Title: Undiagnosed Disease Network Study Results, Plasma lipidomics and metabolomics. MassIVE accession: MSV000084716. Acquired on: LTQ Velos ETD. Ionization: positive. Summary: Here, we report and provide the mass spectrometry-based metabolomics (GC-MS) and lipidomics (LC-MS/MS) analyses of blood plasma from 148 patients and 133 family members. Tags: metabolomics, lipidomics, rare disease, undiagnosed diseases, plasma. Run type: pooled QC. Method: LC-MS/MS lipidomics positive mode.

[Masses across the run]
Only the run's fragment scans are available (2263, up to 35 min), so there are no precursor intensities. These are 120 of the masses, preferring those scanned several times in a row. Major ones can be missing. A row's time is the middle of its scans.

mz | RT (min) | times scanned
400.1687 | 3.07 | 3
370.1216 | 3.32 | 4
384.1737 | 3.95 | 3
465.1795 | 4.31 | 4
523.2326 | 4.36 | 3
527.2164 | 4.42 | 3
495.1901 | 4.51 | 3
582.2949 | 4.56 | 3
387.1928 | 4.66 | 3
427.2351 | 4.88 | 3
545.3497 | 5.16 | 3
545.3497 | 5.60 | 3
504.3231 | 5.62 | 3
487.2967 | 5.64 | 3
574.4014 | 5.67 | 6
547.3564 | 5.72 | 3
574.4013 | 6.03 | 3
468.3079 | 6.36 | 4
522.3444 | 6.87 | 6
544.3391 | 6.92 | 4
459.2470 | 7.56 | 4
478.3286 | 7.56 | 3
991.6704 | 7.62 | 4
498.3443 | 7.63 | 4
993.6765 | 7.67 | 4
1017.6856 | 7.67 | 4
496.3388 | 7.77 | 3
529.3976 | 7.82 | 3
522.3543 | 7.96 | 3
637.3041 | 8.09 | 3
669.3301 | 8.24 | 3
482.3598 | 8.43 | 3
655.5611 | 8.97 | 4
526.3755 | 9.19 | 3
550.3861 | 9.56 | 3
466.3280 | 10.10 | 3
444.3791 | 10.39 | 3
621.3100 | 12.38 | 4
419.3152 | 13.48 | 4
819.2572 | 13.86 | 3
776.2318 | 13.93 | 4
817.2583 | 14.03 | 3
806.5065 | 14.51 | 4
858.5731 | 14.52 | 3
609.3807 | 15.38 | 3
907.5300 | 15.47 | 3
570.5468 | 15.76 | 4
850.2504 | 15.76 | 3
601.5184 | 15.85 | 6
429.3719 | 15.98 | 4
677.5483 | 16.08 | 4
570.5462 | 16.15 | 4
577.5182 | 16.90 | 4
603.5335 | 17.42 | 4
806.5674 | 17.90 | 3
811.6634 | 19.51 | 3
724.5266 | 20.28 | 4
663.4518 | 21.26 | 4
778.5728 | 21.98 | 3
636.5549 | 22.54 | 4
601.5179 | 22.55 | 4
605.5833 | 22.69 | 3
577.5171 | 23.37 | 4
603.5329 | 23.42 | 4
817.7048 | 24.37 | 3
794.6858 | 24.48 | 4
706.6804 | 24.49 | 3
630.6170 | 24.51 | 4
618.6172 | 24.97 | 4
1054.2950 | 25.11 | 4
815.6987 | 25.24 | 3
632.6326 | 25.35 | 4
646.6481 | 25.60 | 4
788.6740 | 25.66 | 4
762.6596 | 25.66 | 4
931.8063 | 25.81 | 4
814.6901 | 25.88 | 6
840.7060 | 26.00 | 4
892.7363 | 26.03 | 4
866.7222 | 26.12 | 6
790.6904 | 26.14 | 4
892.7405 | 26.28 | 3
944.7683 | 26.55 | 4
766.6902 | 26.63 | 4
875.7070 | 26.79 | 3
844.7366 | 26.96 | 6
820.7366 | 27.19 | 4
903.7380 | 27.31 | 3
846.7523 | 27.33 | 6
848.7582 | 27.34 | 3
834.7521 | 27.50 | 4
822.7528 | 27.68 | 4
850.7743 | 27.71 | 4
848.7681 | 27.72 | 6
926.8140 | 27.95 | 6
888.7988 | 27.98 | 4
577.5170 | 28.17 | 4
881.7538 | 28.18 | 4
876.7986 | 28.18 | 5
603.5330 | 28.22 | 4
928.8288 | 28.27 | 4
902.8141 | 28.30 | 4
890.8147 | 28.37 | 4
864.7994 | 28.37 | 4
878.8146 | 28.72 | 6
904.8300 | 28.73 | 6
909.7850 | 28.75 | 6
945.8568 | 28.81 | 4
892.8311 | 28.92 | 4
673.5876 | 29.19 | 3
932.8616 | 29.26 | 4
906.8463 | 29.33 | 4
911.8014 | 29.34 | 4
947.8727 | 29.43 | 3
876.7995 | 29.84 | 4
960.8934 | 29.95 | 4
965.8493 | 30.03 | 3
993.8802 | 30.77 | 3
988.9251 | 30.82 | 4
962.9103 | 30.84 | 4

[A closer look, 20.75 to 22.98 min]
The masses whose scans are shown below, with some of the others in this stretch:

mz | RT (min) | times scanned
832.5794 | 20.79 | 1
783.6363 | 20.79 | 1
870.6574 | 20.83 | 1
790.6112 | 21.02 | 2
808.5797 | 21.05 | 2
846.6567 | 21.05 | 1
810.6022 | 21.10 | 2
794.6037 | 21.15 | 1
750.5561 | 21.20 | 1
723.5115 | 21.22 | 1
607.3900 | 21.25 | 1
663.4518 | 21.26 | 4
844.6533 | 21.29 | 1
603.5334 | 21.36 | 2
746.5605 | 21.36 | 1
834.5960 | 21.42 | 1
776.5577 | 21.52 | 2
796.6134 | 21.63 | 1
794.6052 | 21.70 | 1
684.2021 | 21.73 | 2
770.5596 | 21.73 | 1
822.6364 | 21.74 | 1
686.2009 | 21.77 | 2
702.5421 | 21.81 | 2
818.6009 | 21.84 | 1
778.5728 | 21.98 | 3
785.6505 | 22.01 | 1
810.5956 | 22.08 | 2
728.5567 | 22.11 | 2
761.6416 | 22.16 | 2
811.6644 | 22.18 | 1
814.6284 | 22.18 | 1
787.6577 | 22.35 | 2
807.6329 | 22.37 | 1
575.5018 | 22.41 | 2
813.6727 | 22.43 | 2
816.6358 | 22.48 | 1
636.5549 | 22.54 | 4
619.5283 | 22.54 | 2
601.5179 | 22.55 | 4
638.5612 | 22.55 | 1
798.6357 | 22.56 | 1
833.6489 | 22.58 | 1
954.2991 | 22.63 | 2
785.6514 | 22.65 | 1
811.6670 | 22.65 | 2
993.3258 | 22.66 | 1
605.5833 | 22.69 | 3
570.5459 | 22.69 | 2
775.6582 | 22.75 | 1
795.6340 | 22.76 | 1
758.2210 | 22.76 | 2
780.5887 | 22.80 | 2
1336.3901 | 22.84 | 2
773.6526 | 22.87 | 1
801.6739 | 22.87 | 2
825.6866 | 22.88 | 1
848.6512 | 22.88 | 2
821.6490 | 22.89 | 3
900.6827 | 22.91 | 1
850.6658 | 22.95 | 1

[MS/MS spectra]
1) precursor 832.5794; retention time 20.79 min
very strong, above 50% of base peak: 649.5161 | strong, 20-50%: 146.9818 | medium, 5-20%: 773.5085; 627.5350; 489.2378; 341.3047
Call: Tentatively the lipid PC 38:4 (C46H84NO8P, [M+Na]+).
Peaks:
773.5085 = C43H75NaO8P+ (C3H9N lost)
627.5350 = C41H71O4+
489.2378 = C25H39NaO6P+
341.3047 = C21H41O3+
146.9818 = C2H5NaO4P+

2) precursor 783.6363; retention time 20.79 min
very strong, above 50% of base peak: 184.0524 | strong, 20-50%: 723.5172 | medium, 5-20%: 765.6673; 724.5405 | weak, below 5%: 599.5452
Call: Probably SM 40:3;O2, C45H87N2O6P, as [M+H]+. A better scan would help confirm this.

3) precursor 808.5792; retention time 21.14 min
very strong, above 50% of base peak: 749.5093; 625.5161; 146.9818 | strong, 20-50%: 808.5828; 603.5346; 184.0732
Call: Best ion formula, uncertain: C44H84NNaO8P+.
Peaks:
808.5828 = precursor
749.5093 = C41H75NaO8P+ (C3H9N lost)
146.9818 = C2H5NaO4P+

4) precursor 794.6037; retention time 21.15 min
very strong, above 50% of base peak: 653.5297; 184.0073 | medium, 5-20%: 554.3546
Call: Best ion formula, uncertain: C46H85NO7P+.

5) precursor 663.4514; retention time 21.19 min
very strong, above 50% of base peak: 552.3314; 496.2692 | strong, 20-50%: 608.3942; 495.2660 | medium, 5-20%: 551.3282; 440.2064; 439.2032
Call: Likely Tris(2,4-di-tert-butylphenyl)phosphate, CC(C)(C)c1ccc(OP(=O)(Oc2ccc(C(C)(C)C)cc2C(C)(C)C)Oc2ccc(C(C)(C)C)cc2C(C)(C)C)c(C(C)(C)C)c1 (C42H63O4P, [M+H]+).

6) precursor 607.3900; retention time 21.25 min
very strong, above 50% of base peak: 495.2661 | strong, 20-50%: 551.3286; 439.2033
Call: Likely formula C38H55O4P ([M+H]+, ion C38H56O4P+). Likely class: Organic phosphoric acids and derivatives.
Peaks:
551.3286 = C34H48O4P+ (C4H8 lost)
495.2661 = C30H40O4P+ (C8H16 lost)
439.2033 = C26H32O4P+ (C12H24 lost)
Possible structures for C38H55O4P [M+H]+ (probability):
CC(C)(C)c1ccc(OP(=O)(Oc2ccc(C(C)(C)C)cc2C(C)(C)C)Oc2ccc(C(C)(C)C)cc2C(C)(C)C)cc1 (in silico) 0.16
(2-tert-butylphenyl) bis(2,4-ditert-butylphenyl) phosphate, CC(C)(C)c1ccc(OP(=O)(Oc2ccccc2C(C)(C)C)Oc2ccc(C(C)(C)C)cc2C(C)(C)C)c(C(C)(C)C)c1 0.04
something else 0.80

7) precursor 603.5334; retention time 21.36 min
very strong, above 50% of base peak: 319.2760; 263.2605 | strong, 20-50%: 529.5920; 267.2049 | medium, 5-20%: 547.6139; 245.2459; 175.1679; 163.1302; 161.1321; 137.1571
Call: Best ion formula, uncertain: C39H71O4+. Much of the strong signal is not assigned to this ion.

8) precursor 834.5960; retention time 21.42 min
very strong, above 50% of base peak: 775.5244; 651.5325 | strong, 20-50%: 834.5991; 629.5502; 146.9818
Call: Best ion formula, uncertain: C46H86NNaO8P+. Likely class: Glycerophospholipids.
Peaks:
834.5991 = precursor
775.5244 = C43H77NaO8P+ (C3H9N lost)
146.9818 = C2H5NaO4P+

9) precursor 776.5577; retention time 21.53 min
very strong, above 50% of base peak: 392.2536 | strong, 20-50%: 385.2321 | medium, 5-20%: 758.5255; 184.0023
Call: Best ion formula, uncertain: C45H79NO7P+. A better scan would help confirm this.

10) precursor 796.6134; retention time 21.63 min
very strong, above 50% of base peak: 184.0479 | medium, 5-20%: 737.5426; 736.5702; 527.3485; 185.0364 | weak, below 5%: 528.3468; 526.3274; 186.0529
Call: Best ion formula, uncertain: C46H85NO7P+. What was isolated is the M+2 isotope of that ion.

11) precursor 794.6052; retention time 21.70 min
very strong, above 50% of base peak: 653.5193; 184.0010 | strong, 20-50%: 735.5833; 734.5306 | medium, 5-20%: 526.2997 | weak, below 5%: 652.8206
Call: Best ion formula, uncertain: C46H85NO7P+. A better scan would help confirm this.

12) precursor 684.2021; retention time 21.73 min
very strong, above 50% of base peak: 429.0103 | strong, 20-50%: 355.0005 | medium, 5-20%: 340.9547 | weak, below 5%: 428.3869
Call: Reads as siloxane background ion. A better scan would help confirm this.

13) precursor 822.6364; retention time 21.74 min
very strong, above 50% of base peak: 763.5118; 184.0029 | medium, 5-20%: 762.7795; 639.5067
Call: Best ion formula, uncertain: C48H89NO7P+. A better scan would help confirm this.

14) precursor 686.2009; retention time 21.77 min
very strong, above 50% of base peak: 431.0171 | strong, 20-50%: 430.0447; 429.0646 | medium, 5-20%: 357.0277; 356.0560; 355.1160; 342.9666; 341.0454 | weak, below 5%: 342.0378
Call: Reads as siloxane background ion. A better scan would help confirm this.

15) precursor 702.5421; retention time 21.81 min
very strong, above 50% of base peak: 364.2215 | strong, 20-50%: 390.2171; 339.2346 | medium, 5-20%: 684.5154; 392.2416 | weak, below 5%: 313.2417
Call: The ion is C39H77NO7P+. A better scan would help confirm this.

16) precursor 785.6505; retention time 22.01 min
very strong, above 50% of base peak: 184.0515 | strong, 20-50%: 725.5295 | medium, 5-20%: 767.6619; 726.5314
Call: Probably SM 40:2;O2, C45H89N2O6P, as [M+H]+.

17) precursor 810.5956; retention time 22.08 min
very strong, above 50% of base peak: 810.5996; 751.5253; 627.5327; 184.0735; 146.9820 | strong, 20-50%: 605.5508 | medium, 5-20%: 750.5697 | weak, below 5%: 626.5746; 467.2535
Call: Best ion formula, uncertain: C44H86NNaO8P+. A better scan would help confirm this.
Peaks:
810.5996 = precursor
751.5253 = C41H77NaO8P+ (C3H9N lost)
605.5508 = C39H73O4+
467.2535 = C23H41NaO6P+
146.9820 = C2H5NaO4P+

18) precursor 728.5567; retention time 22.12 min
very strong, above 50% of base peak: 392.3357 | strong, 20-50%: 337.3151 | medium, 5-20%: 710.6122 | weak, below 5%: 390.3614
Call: Best ion formula, uncertain: C41H79NO7P+.

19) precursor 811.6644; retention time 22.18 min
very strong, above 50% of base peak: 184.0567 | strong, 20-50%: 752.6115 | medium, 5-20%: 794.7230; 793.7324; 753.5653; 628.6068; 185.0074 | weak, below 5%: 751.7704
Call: Best ion formula, uncertain: C47H92N2O6P+. A better scan would help confirm this. Much of the strong signal is not assigned to this ion.

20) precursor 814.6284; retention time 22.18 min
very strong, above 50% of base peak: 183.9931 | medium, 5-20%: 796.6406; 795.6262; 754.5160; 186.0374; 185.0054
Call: Best ion formula, uncertain: C46H89NO8P+. A better scan would help confirm this.

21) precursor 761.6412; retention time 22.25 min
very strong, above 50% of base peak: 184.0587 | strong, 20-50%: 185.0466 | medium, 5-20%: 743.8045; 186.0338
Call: Best ion formula, uncertain: C43H88N2O6P+. What was isolated is the M+2 isotope of that ion.

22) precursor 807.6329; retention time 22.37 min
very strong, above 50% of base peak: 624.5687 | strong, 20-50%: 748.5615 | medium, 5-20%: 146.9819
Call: Tentatively the lipid SM 40:2;O2 (C45H89N2O6P, [M+Na]+).
Peaks:
748.5615 = C42H80NNaO6P+ (C3H9N lost)
146.9819 = C2H5NaO4P+

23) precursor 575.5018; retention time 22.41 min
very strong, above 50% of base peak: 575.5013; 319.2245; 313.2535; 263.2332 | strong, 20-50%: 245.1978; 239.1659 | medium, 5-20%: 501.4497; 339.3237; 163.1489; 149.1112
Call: The ion is C37H67O4+. A better scan would help confirm this.

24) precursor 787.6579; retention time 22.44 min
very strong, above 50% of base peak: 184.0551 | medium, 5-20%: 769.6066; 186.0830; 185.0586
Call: Best ion formula, uncertain: C45H90N2O6P+. What was isolated is the M+2 isotope of that ion.

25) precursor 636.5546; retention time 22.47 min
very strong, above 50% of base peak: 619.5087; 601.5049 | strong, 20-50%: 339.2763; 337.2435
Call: The ion is C39H74NO5+. A better scan would help confirm this.

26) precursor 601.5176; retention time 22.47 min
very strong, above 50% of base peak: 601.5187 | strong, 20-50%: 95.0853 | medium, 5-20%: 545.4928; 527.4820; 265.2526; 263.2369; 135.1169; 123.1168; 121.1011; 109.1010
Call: Best ion formula, uncertain: C39H69O4+.
Peaks:
601.5187 = precursor
545.4928 = C36H65O3+ (C3H4O lost)
527.4820 = C36H63O2+ (C3H6O2 lost)
265.2526 = C18H33O+
263.2369 = C18H31O+
135.1169 = C10H15+
123.1168 = C9H15+
121.1011 = C9H13+
109.1010 = C8H13+
95.0853 = C7H11+

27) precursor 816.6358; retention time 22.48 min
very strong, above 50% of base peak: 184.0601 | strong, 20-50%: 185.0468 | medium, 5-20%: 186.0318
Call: Tentatively the lipid PC 38:2 (C46H88NO8P, [M+H]+). What was isolated is the M+2 isotope of that ion.

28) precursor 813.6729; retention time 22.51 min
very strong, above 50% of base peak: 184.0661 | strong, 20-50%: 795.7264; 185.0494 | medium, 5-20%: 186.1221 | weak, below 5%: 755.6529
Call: Best ion formula, uncertain: C47H92N2O6P+. What was isolated is the M+2 isotope of that ion.

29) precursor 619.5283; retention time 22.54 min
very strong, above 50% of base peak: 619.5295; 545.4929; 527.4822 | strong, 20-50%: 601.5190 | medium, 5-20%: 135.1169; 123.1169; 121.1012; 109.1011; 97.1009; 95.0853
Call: Likely formula C39H70O5 ([M+H]+, ion C39H71O5+).
Peaks:
619.5295 = precursor
601.5190 = C39H69O4+ (H2O lost)
545.4929 = C36H65O3+ (C3H6O2 lost)
527.4822 = C36H63O2+ (C3H8O3 lost)
135.1169 = C10H15+
123.1169 = C9H15+
121.1012 = C9H13+
109.1011 = C8H13+
97.1009 = C7H13+
95.0853 = C7H11+

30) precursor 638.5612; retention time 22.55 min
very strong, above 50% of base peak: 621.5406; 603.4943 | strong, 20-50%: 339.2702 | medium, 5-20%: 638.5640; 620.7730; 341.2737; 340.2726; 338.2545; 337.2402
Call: Best ion formula, uncertain: C39H74NO5+. What was isolated is the M+2 isotope of that ion.

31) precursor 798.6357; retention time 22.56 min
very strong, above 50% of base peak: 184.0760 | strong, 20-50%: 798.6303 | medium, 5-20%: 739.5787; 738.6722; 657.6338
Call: Probably PC O-38:3, C46H88NO7P, as [M+H]+. A better scan would help confirm this.
Peaks:
798.6303 = precursor
184.0760 = C12H10NO+

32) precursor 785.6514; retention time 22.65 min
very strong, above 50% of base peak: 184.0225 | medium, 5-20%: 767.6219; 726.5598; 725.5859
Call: Best ion formula, uncertain: C45H90N2O6P+.

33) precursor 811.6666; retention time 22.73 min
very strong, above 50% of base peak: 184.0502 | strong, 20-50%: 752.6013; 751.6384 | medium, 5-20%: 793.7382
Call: Probably SM 42:3;O2, C47H91N2O6P, as [M+H]+. A better scan would help confirm this.
Peaks:
751.6384 = C46H88O5P+ (CH4N2O lost)

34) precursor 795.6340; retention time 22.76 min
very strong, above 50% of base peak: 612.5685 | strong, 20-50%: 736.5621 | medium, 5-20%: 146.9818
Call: Likely formula C44H89N2O6P ([M+Na]+, ion C44H89N2NaO6P+). Likely class: Sphingolipids.
Peaks:
736.5621 = C41H80NNaO6P+ (C3H9N lost)
146.9818 = C2H5NaO4P+

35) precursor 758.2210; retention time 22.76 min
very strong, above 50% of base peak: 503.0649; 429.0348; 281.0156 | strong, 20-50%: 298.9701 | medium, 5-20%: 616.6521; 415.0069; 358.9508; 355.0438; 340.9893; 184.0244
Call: Reads as siloxane background ion. A better scan would help confirm this.

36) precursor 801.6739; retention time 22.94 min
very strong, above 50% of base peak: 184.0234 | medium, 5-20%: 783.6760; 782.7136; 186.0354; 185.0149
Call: Best ion formula, uncertain: C46H92N2O6P+. What was isolated is the M+2 isotope of that ion.

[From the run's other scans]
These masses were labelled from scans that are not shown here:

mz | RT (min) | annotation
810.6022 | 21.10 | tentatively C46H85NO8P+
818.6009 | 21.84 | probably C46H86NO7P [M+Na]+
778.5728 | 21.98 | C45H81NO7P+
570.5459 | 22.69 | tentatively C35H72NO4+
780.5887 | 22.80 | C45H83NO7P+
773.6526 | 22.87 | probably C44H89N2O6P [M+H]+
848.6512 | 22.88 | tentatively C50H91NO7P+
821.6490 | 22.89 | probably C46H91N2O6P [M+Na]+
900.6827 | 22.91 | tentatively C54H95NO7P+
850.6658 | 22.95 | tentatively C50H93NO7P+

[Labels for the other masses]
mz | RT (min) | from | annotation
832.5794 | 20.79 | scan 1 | tentatively PC 38:4, C46H84NO8P [M+Na]+
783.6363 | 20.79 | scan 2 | likely SM 40:3;O2, C45H87N2O6P [M+H]+
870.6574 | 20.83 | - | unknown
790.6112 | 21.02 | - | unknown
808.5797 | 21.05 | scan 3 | tentatively C44H84NNaO8P+
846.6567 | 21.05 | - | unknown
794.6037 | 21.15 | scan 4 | tentatively C46H85NO7P+
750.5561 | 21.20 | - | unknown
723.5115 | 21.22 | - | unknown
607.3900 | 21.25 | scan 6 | probably C38H55O4P [M+H]+
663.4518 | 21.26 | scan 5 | likely Tris(2,4-di-tert-butylphenyl)phosphate, C42H63O4P [M+H]+, usually a lab contaminant
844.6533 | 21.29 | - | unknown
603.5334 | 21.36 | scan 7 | tentatively C39H71O4+ (the spectrum may be mixed)
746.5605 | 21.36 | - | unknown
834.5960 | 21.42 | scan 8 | tentatively C46H86NNaO8P+
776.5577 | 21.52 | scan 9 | tentatively C45H79NO7P+
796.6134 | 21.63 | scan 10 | perhaps an isotope peak of C46H85NO7P+
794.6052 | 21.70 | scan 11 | tentatively C46H85NO7P+
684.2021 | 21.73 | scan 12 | probably a siloxane background ion
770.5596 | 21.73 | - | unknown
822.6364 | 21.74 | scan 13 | tentatively C48H89NO7P+
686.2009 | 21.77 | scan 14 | probably a siloxane background ion
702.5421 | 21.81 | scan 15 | probably C39H77NO7P+
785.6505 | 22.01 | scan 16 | likely SM 40:2;O2, C45H89N2O6P [M+H]+
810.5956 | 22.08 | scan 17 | tentatively C44H86NNaO8P+
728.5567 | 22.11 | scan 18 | tentatively C41H79NO7P+
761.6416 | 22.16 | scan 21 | perhaps an isotope peak of C43H88N2O6P+
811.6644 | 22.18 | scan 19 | tentatively C47H92N2O6P+ (the spectrum may be mixed)
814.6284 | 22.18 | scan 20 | tentatively C46H89NO8P+
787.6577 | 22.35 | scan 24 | perhaps an isotope peak of C45H90N2O6P+
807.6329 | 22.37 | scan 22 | tentatively SM 40:2;O2, C45H89N2O6P [M+Na]+
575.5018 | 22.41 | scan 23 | probably C37H67O4+
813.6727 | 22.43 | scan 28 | perhaps an isotope peak of C47H92N2O6P+
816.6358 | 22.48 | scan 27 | perhaps an isotope peak of C46H89NO8P+
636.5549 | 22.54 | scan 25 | probably C39H74NO5+
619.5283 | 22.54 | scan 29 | probably C39H70O5 [M+H]+
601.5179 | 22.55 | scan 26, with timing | probably [M+H-H2O]+ of the molecule that gives 619.5283 (C39H70O5)
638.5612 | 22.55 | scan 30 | perhaps an isotope peak of C39H74NO5+
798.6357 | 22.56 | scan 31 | likely PC O-38:3, C46H88NO7P [M+H]+
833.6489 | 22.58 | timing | probably [M+Na]+ of the molecule that gives 811.6670 (likely SM 42:3;O2)
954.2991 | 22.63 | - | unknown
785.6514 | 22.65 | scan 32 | tentatively C45H90N2O6P+
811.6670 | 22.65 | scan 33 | likely SM 42:3;O2, C47H91N2O6P [M+H]+
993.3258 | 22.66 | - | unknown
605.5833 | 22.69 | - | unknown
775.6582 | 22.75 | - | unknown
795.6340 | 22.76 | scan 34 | probably C44H89N2O6P [M+Na]+
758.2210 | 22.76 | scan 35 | probably a siloxane background ion
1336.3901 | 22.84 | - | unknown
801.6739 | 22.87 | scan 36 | perhaps an isotope peak of C46H92N2O6P+
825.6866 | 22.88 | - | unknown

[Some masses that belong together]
- At 22.54 min, 2 masses probably come from one molecule, C39H70O5: 619.5283 [M+H]+ and 601.5179 [M+H-H2O]+.
- At 22.65 min, 2 masses probably come from one molecule, likely SM 42:3;O2 (C47H91N2O6P): 811.6670 [M+H]+ and 833.6489 [M+Na]+.